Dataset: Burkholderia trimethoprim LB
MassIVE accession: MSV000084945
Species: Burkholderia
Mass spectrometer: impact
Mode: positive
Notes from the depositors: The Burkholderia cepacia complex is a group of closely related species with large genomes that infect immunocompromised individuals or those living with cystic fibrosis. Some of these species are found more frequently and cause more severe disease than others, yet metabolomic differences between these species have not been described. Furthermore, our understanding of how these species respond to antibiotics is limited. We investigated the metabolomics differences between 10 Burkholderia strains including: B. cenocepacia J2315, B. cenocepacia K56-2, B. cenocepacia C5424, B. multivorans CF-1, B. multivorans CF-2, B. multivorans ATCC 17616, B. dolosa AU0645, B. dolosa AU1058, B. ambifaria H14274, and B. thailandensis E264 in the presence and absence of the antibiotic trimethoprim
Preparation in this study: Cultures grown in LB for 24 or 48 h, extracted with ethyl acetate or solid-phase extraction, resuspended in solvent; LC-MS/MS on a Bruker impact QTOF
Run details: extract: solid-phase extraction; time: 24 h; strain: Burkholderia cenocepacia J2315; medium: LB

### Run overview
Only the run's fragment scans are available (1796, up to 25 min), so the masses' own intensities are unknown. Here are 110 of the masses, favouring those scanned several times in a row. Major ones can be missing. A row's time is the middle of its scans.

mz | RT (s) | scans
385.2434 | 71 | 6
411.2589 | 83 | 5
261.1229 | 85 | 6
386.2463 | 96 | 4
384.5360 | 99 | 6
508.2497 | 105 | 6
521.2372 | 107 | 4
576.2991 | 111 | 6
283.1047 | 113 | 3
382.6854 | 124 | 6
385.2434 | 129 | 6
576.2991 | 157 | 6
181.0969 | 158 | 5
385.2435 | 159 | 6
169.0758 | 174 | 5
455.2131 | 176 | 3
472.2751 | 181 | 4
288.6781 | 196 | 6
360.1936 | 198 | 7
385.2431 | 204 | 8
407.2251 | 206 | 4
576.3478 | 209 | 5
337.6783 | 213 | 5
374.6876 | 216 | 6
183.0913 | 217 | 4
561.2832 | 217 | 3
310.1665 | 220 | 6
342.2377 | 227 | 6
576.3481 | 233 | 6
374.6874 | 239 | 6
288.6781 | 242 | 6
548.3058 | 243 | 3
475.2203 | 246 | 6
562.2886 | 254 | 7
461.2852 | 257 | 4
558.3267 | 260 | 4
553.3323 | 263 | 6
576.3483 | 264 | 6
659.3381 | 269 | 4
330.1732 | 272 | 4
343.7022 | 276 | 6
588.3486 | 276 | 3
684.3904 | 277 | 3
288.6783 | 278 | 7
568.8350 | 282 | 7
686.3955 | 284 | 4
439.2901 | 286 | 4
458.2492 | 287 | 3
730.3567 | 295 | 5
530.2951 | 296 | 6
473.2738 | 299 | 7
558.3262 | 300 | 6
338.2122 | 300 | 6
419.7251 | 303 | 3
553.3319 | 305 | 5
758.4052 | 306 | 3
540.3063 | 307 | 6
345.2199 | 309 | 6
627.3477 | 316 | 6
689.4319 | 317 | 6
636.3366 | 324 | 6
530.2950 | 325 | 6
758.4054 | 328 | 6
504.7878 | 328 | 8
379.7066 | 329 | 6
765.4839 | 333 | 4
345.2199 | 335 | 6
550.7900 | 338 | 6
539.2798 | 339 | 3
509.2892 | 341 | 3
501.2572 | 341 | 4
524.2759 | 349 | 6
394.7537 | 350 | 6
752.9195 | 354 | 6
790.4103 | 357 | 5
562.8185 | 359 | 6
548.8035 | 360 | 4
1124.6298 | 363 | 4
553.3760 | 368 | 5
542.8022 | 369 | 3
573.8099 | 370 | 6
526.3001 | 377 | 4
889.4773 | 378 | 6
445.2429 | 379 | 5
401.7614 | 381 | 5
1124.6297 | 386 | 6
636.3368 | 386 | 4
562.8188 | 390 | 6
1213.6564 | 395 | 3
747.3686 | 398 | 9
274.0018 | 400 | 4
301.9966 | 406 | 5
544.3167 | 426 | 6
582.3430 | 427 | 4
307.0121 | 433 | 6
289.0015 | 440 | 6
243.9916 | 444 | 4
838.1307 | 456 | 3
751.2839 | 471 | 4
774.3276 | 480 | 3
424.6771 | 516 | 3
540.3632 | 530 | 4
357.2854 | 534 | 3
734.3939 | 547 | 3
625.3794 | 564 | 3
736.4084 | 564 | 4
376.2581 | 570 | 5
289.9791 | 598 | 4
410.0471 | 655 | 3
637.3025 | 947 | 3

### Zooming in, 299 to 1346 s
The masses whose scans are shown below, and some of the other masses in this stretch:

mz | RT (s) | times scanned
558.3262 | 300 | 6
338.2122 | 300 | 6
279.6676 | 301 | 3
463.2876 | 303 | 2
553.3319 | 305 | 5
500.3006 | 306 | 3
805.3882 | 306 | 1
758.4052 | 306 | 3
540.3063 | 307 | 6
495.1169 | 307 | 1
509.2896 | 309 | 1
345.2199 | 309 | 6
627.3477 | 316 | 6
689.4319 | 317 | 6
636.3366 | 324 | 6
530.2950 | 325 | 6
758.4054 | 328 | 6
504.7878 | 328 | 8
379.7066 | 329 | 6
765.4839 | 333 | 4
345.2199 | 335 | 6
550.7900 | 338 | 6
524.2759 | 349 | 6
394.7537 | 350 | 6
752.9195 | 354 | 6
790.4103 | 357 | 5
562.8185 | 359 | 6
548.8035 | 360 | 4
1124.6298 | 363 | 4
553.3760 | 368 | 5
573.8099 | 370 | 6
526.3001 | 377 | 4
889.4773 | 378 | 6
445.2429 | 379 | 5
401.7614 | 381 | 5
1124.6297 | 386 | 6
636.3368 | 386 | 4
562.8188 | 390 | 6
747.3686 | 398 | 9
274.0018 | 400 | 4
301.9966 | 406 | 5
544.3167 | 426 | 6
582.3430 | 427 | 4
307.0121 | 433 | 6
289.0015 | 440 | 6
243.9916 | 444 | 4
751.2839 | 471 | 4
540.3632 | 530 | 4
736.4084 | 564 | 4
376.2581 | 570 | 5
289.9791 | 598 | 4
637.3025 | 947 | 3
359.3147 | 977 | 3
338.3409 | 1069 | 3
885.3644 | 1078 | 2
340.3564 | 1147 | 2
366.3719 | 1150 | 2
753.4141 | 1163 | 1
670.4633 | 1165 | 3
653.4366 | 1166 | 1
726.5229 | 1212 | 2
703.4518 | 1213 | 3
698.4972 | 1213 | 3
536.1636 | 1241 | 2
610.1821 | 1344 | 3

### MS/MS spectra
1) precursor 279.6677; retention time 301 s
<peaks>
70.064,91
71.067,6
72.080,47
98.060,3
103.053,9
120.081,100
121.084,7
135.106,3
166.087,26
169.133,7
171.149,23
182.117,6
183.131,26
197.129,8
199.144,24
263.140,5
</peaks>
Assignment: No confident match or formula.

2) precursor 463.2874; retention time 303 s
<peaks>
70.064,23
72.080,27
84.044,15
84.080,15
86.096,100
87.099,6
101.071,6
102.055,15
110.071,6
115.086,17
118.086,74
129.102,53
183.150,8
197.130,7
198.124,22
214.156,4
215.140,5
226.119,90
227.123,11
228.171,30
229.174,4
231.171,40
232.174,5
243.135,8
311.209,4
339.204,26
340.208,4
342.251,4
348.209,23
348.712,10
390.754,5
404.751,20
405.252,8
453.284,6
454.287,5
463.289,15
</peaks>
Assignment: Best ion formula, uncertain: C22H40N4NaO5+. The call may need more than this one scan. Estimated probability 0.59.
Peak formulas, by exact mass: 463.289 C22H40N4NaO5+ precursor | 342.251 C19H33N3NaO+ | 243.135 C14H20NaO2+ | 231.171 C14H24NaO+ | 215.140 C13H20NaO+ | 214.156 C13H21NNa+ | 129.102 C6H13N2O+ | 118.086 C5H12NO2+ | 115.086 C5H11N2O+ | 110.071 C5H8N3+ | 102.055 C4H8NO2+ | 101.071 C4H9N2O+ | 86.096 C5H12N+ | 84.080 C5H10N+ | 84.044 C4H6NO+

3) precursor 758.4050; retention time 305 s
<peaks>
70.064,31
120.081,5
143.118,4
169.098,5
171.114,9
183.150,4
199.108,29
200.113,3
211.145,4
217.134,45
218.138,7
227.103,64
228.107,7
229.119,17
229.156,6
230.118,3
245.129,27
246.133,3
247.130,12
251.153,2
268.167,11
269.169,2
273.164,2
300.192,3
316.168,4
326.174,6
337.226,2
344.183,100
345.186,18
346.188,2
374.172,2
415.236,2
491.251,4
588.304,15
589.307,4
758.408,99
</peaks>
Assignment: Ion C37H56N7O10+, likely [M+H]+ of C37H55N7O10; structure open. Estimated probability 0.85.
Structure candidates for C37H55N7O10 [M+H]+, most likely first: CC(NC(=O)C(N)C(C)C)C(=O)N1CCCC1C(=O)NC(Cc1ccccc1)C(=O)N1CCCC1C(=O)NC(CCC(=O)O)C(=O)NC(C(=O)O)C(C)C (in silico) (22%) | none of these (78%)
Peak formulas, by exact mass: 758.408 C37H56N7O10+ precursor | 491.251 C24H35N4O7+ | 344.183 C16H22N7O2+ | 247.130 C11H15N6O+ | 245.129 C14H17N2O2+ | 229.119 C11H13N6+ | 217.134 C13H17N2O+ | 199.108 C9H15N2O3+ | 171.114 C8H15N2O2+ | 169.098 C8H13N2O2+ | 143.118 C7H15N2O+ | 120.081 C8H10N+

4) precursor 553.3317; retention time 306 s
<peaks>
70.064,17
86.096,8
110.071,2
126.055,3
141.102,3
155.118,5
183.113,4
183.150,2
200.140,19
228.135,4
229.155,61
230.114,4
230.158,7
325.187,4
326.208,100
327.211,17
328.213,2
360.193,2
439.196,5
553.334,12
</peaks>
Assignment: Tentatively CCC(C)C(NC(=O)C(N)CC(N)=O)C(=O)N1CCCC1C(=O)N1CCCC1C(=O)NC(CC(C)C)C(=O)O or a related isomer (C26H44N6O7, [M+H]+). Estimated probability 0.53.
Peak formulas, by exact mass: 553.334 C26H45N6O7+ precursor | 326.208 C16H28N3O4+ | 325.187 C15H25N4O4+ | 229.155 C11H21N2O3+ | 228.135 C10H18N3O3+ | 200.140 C9H18N3O2+ | 155.118 C8H15N2O+ | 86.096 C5H12N+

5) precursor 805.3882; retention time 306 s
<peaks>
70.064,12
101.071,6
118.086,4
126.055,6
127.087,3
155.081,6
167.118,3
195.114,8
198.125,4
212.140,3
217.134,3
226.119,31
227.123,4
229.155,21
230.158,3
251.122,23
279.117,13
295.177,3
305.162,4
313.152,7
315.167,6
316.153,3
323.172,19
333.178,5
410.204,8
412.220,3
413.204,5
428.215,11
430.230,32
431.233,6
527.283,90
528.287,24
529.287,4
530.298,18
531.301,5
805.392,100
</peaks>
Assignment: Ion C37H57N8O10S+, likely [M+H]+ of C37H56N8O10S; structure open. Estimated probability 0.88.
Structure candidates for C37H56N8O10S [M+H]+, most likely first: CSCCC(N)C(=O)NC(Cc1ccccc1)C(=O)N1CCCC1C(=O)N1CCCC1C(=O)NC(CCC(N)=O)C(=O)NC(CO)C(=O)NC(C(=O)O)C(C)C (in silico) (19%) | none of these (81%)
Peak formulas, by exact mass: 805.392 C37H57N8O10S+ precursor | 410.204 C18H28N5O6+ | 333.178 C14H21N8O2+ | 315.167 C14H19N8O+ | 279.117 C22H15+ | 229.155 C11H21N2O3+ | 226.119 C10H16N3O3+ | 155.081 C7H11N2O2+ | 126.055 C6H8NO2+ | 101.071 C4H9N2O+

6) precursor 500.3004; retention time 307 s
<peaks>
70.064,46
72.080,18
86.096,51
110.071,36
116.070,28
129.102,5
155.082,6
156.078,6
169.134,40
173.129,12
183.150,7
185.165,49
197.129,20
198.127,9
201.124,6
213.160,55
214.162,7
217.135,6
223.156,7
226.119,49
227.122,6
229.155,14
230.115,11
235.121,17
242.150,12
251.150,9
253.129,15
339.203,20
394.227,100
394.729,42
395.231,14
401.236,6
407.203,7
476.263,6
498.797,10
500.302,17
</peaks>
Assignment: Best ion formula, uncertain: C29H42NO6+. The call may need more than this one scan. Much of the strong signal is not assigned to this ion.

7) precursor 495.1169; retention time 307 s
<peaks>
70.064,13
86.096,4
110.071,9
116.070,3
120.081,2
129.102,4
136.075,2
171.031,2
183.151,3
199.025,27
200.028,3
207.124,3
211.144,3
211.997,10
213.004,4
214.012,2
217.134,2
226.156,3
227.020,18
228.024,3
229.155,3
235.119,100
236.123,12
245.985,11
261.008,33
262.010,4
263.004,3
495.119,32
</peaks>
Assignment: Low-mass fragments fit 110.071 C5H8N3+. Formula candidates: C20H23N4O9S+, score 0.11.

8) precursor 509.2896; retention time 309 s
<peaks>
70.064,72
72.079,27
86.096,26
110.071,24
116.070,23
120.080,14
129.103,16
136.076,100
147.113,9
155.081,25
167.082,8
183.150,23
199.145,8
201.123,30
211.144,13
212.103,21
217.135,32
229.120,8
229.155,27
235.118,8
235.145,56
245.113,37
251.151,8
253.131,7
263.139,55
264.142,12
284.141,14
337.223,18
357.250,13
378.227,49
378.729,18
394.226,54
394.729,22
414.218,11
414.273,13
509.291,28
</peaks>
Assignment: Low-mass fragments fit 167.082 C8H11N2O2+, 155.081 C7H11N2O2+, 147.113 C6H15N2O2+, 136.076 C8H10NO+, 129.103 C6H13N2O+, 120.080 C8H10N+, 116.070 C5H10NO2+, 110.071 C5H8N3+. Often a marker: 136.076 (tyrosine immonium), 110.071 (histidine immonium); isomers are possible.

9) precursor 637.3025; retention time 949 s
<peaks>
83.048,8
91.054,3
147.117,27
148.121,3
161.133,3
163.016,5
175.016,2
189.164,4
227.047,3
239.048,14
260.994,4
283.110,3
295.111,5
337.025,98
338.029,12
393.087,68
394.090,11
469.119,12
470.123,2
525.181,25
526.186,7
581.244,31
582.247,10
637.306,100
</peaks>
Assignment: Best ion formula, uncertain: C33H51O8P2+. Estimated probability 0.58.
Structure candidates for C33H50O8P2 [M+H]+, most likely first: CC(C)(C)c1ccc(OP2(=O)OCC3(CO2)COP(=O)(Oc2ccc(C(C)(C)C)cc2C(C)(C)C)OC3)c(C(C)(C)C)c1 (47%) | none of these (53%)
Peak formulas, by exact mass: 637.306 C33H51O8P2+ precursor | 581.244 C29H43O8P2+ loss of C4H8 | 525.181 C25H35O8P2+ | 393.087 C15H23O8P2+ | 295.111 C22H15O+ | 163.016 C5H8O4P+ | 147.117 C11H15+ | 83.048 C5H7O+

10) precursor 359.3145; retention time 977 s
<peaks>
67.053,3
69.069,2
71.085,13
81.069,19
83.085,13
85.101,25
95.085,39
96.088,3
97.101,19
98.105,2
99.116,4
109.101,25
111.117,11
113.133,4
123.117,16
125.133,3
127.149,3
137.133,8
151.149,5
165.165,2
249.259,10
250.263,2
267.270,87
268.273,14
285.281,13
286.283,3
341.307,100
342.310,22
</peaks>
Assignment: Best ion formula, uncertain: C21H43O4+. Another ion of the same compound would help confirm this.

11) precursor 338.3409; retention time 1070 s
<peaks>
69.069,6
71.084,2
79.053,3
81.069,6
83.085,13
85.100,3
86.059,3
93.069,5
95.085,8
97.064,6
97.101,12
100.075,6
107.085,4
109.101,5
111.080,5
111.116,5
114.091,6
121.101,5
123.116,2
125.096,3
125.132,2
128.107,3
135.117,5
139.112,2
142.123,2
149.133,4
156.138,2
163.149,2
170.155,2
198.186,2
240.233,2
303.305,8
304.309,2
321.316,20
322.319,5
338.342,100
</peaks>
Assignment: Ion C22H44NO+, likely [M+H]+ of C22H43NO; structure open. Estimated probability 0.96.
Peak formulas, by exact mass: 338.342 C22H44NO+ precursor | 321.316 C22H41O+ loss of NH3 | 303.305 C22H39+ loss of H2O + NH3 | 240.233 C15H30NO+ loss of C7H14 | 198.186 C12H24NO+ | 170.155 C10H20NO+ | 163.149 C12H19+ | 156.138 C9H18NO+ | 149.133 C11H17+ | 142.123 C8H16NO+ | 139.112 C9H15O+ | 135.117 C10H15+ | 128.107 C7H14NO+ | 125.132 C9H17+ | 125.096 C8H13O+ | 123.116 C9H15+ | 121.101 C9H13+ | 114.091 C6H12NO+ | 111.116 C8H15+ | 111.080 C7H11O+ | 109.101 C8H13+ | 107.085 C8H11+ | 100.075 C5H10NO+ | 97.101 C7H13+ | 97.064 C6H9O+ | 95.085 C7H11+ | 93.069 C7H9+ | 86.059 C4H8NO+ | 85.100 C6H13+ | 83.085 C6H11+ | 81.069 C6H9+ | 79.053 C6H7+

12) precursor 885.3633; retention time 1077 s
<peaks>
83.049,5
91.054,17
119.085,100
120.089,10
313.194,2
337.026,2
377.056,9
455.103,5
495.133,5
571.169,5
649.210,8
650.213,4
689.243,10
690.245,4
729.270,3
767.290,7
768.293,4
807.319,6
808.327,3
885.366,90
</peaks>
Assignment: [M+H]+ of C53H58O8P2; best candidate, uncertain: CC(C)(c1ccccc1)c1ccc(OP2(=O)OCC3(CO2)COP(=O)(Oc2ccc(C(C)(C)c4ccccc4)cc2C(C)(C)c2ccccc2)OC3)c(C(C)(C)c2ccccc2)c1. This scan alone may not settle the call. Estimated probability 0.51.
Structure candidates for C53H58O8P2 [M+H]+, most likely first: CC(C)(c1ccccc1)c1ccc(OP2(=O)OCC3(CO2)COP(=O)(Oc2ccc(C(C)(C)c4ccccc4)cc2C(C)(C)c2ccccc2)OC3)c(C(C)(C)c2ccccc2)c1 (51%) | none of these (49%)
Peak formulas, by exact mass: 885.366 C53H59O8P2+ precursor | 807.319 C47H53O8P2+ loss of C6H6 | 649.210 C35H39O8P2+ | 571.169 C36H28O5P+ | 495.133 C23H29O8P2+ | 377.056 C21H14O5P+ | 119.085 C9H11+ | 91.054 C7H7+ | 83.049 C5H7O+

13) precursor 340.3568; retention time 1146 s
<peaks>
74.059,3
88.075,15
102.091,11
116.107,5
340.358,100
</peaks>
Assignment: Tentatively Docosanamide, CCCCCCCCCCCCCCCCCCCCCC(N)=O or a related isomer (C22H45NO, [M+H]+). Estimated probability 0.69.
Peak formulas, by exact mass: 340.358 C22H46NO+ precursor | 116.107 C6H14NO+ | 102.091 C5H12NO+ | 88.075 C4H10NO+ | 74.059 C3H8NO+

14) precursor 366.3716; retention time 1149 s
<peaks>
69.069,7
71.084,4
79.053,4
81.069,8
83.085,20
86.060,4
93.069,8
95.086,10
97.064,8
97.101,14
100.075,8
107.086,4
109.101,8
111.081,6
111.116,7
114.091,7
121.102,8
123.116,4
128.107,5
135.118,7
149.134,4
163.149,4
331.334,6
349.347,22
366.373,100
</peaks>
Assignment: Ion C24H48NO+, likely [M+H]+ of C24H47NO; structure open. Estimated probability 0.93.
Peak formulas, by exact mass: 366.373 C24H48NO+ precursor | 349.347 C24H45O+ loss of NH3 | 331.334 C24H43+ loss of H2O + NH3 | 128.107 C7H14NO+ | 123.116 C9H15+ | 114.091 C6H12NO+ | 111.116 C8H15+ | 111.081 C7H11O+ | 109.101 C8H13+ | 107.086 C8H11+ | 100.075 C5H10NO+ | 97.101 C7H13+ | 97.064 C6H9O+ | 95.086 C7H11+ | 86.060 C4H8NO+ | 83.085 C6H11+ | 81.069 C6H9+ | 79.053 C6H7+ | 69.069 C5H9+

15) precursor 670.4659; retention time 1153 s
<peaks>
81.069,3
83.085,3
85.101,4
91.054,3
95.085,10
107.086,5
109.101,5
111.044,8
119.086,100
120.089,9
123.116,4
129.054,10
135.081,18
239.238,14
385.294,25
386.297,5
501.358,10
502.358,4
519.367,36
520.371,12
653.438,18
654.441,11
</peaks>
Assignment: Best ion formula, uncertain: C40H64NO7+. Estimated probability 0.70.
Structure candidates for C40H60O7 [M+NH4]+, most likely first: CCCCCCCCCCCCCCCC(=O)OCC(O)C1OC(c2ccc(C)c(C)c2)OC2COC(c3ccc(C)c(C)c3)OC21 (in silico) (11%) | CCCCCCCCCCCCCCCC(=O)OC(CO)C1OC(c2ccc(C)c(C)c2)OC2COC(c3ccc(C)c(C)c3)OC21 (in silico) (3%) | none of these (86%)
Peak formulas, by exact mass: 519.367 C31H51O6+ | 501.358 C31H49O5+ | 385.294 C22H41O5+ | 135.081 C9H11O+ | 129.054 C6H9O3+ | 119.086 C9H11+ | 111.044 C6H7O2+ | 109.101 C8H13+ | 107.086 C8H11+ | 95.085 C7H11+ | 85.101 C6H13+

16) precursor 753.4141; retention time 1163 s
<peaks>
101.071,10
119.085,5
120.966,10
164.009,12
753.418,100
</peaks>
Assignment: Reads as siloxane background ion. This scan alone may not settle the call. Estimated probability 0.87.

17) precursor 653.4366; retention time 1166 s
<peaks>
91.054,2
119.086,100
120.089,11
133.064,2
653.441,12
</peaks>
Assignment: Best ion formula, uncertain: C40H61O7+. Another ion of the same compound would help confirm this. Estimated probability 0.58.
Peak formulas, by exact mass: 653.441 C40H61O7+ precursor | 119.086 C9H11+

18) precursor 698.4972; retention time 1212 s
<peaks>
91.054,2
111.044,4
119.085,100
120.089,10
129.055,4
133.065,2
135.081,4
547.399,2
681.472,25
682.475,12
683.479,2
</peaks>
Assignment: Ion C42H68NO7+, likely [M+NH4]+ of C42H64O7; structure open. Estimated probability 0.72.
Structure candidates for C42H64O7 [M+NH4]+, most likely first: CCCCCCCCCCCCCCCCCC(=O)OCC(O)C1OC(c2ccc(C)c(C)c2)OC2COC(c3ccc(C)c(C)c3)OC21 (33%) | none of these (67%)
Peak formulas, by exact mass: 681.472 C42H65O7+ loss of NH3 | 135.081 C9H11O+ | 129.055 C6H9O3+ | 119.085 C9H11+

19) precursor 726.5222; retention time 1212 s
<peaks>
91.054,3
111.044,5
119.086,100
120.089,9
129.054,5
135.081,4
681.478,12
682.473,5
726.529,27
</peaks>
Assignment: Low-mass fragments fit 129.054 C6H9O3+, 119.086 C9H11+.

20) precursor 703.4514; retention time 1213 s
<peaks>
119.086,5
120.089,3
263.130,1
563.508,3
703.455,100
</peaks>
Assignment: Elutes with scan 18, and the two masses fit one molecule, C42H64O7, as [M+NH4]+ there and [M+Na]+ here. So this ion is probably C42H64NaO7+.

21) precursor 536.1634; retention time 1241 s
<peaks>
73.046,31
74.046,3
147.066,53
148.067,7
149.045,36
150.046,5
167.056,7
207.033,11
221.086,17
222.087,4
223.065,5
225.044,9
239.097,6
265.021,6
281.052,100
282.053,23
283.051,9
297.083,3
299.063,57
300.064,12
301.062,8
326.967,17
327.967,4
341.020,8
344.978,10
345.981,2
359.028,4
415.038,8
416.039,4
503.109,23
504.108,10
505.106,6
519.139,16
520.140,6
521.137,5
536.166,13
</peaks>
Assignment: Mass differences fit NH3 to 519.139. Low-mass fragments fit 149.045 C6H5N4O+, 147.066 C7H7N4+.

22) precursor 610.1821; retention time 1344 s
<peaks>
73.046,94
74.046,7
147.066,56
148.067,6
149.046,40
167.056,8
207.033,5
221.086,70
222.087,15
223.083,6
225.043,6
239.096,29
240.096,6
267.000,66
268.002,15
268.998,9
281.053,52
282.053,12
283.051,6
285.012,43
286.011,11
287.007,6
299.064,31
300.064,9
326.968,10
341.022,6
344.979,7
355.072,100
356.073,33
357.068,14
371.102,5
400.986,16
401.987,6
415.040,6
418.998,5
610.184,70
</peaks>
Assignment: Low-mass fragments fit 167.056 C6H7N4O2+, 149.046 C6H5N4O+, 147.066 C7H7N4+.

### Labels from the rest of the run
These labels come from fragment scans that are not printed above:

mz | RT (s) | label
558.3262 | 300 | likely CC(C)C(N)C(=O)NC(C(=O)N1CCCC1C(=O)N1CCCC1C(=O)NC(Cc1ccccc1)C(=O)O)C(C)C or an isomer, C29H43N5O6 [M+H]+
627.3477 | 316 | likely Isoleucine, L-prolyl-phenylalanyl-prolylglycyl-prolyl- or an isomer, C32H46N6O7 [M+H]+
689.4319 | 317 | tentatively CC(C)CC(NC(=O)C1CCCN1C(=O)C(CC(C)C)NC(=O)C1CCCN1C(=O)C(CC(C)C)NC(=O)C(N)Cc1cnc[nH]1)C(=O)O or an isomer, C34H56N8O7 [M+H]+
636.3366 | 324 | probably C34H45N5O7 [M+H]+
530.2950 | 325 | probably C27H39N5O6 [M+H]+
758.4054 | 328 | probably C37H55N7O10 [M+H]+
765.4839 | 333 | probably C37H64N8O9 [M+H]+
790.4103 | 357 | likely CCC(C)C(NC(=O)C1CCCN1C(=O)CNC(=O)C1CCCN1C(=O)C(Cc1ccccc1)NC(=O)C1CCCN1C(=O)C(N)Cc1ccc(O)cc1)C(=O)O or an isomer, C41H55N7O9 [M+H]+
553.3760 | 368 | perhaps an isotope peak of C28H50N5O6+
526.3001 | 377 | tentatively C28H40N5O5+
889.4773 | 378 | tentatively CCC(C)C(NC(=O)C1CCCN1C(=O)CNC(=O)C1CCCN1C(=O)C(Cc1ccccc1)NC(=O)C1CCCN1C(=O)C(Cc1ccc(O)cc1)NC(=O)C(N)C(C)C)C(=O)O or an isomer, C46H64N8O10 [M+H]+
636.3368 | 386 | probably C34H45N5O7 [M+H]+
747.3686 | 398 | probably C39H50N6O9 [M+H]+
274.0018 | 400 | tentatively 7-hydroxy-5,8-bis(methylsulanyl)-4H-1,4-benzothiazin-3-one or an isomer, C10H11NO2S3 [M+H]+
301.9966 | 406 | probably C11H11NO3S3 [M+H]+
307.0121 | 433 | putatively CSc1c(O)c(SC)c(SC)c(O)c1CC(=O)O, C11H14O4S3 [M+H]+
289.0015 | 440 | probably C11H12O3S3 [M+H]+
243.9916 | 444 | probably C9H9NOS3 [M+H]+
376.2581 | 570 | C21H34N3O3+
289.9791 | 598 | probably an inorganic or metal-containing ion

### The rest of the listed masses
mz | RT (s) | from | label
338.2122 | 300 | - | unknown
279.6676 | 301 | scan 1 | unknown
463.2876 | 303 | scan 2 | tentatively C22H40N4NaO5+
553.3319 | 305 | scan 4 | tentatively CCC(C)C(NC(=O)C(N)CC(N)=O)C(=O)N1CCCC1C(=O)N1CCCC1C(=O)NC(CC(C)C)C(=O)O or an isomer, C26H44N6O7 [M+H]+
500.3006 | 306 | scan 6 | tentatively C29H42NO6+ (the spectrum may be mixed)
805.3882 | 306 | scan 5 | probably C37H56N8O10S [M+H]+
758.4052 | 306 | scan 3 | probably C37H55N7O10 [M+H]+
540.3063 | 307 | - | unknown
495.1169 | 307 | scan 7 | unknown
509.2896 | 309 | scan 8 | unknown
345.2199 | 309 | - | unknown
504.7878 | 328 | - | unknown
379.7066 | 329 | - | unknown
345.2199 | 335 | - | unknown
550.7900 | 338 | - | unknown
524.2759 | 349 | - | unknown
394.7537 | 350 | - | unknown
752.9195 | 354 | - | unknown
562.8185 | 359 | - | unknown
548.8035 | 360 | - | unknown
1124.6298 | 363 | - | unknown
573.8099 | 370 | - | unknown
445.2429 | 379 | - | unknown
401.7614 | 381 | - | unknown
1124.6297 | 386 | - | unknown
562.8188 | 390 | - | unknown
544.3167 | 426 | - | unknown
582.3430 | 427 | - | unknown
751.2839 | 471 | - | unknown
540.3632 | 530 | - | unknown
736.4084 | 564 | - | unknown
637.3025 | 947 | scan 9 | tentatively C33H51O8P2+
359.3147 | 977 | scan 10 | tentatively C21H43O4+
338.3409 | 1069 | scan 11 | probably C22H43NO [M+H]+
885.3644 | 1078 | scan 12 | tentatively CC(C)(c1ccccc1)c1ccc(OP2(=O)OCC3(CO2)COP(=O)(Oc2ccc(C(C)(C)c4ccccc4)cc2C(C)(C)c2ccccc2)OC3)c(C(C)(C)c2ccccc2)c1, C53H58O8P2 [M+H]+, usually a lab contaminant
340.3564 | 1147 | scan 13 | tentatively Docosanamide or an isomer, C22H45NO [M+H]+, usually a lab contaminant
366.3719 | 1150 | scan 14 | probably C24H47NO [M+H]+
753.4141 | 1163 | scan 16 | probably a siloxane background ion
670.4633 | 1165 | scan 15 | tentatively C40H64NO7+
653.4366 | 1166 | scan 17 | tentatively C40H61O7+
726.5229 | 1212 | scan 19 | unknown
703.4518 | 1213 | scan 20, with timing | probably [M+Na]+ of the molecule that gives 698.4972 (C42H64O7)
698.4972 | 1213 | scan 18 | probably C42H64O7 [M+NH4]+
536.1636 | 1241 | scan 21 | unknown
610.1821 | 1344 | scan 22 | unknown

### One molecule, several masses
- At 1213 s, 2 masses probably come from one molecule, C42H64O7: 698.4972 [M+NH4]+ and 703.4518 [M+Na]+.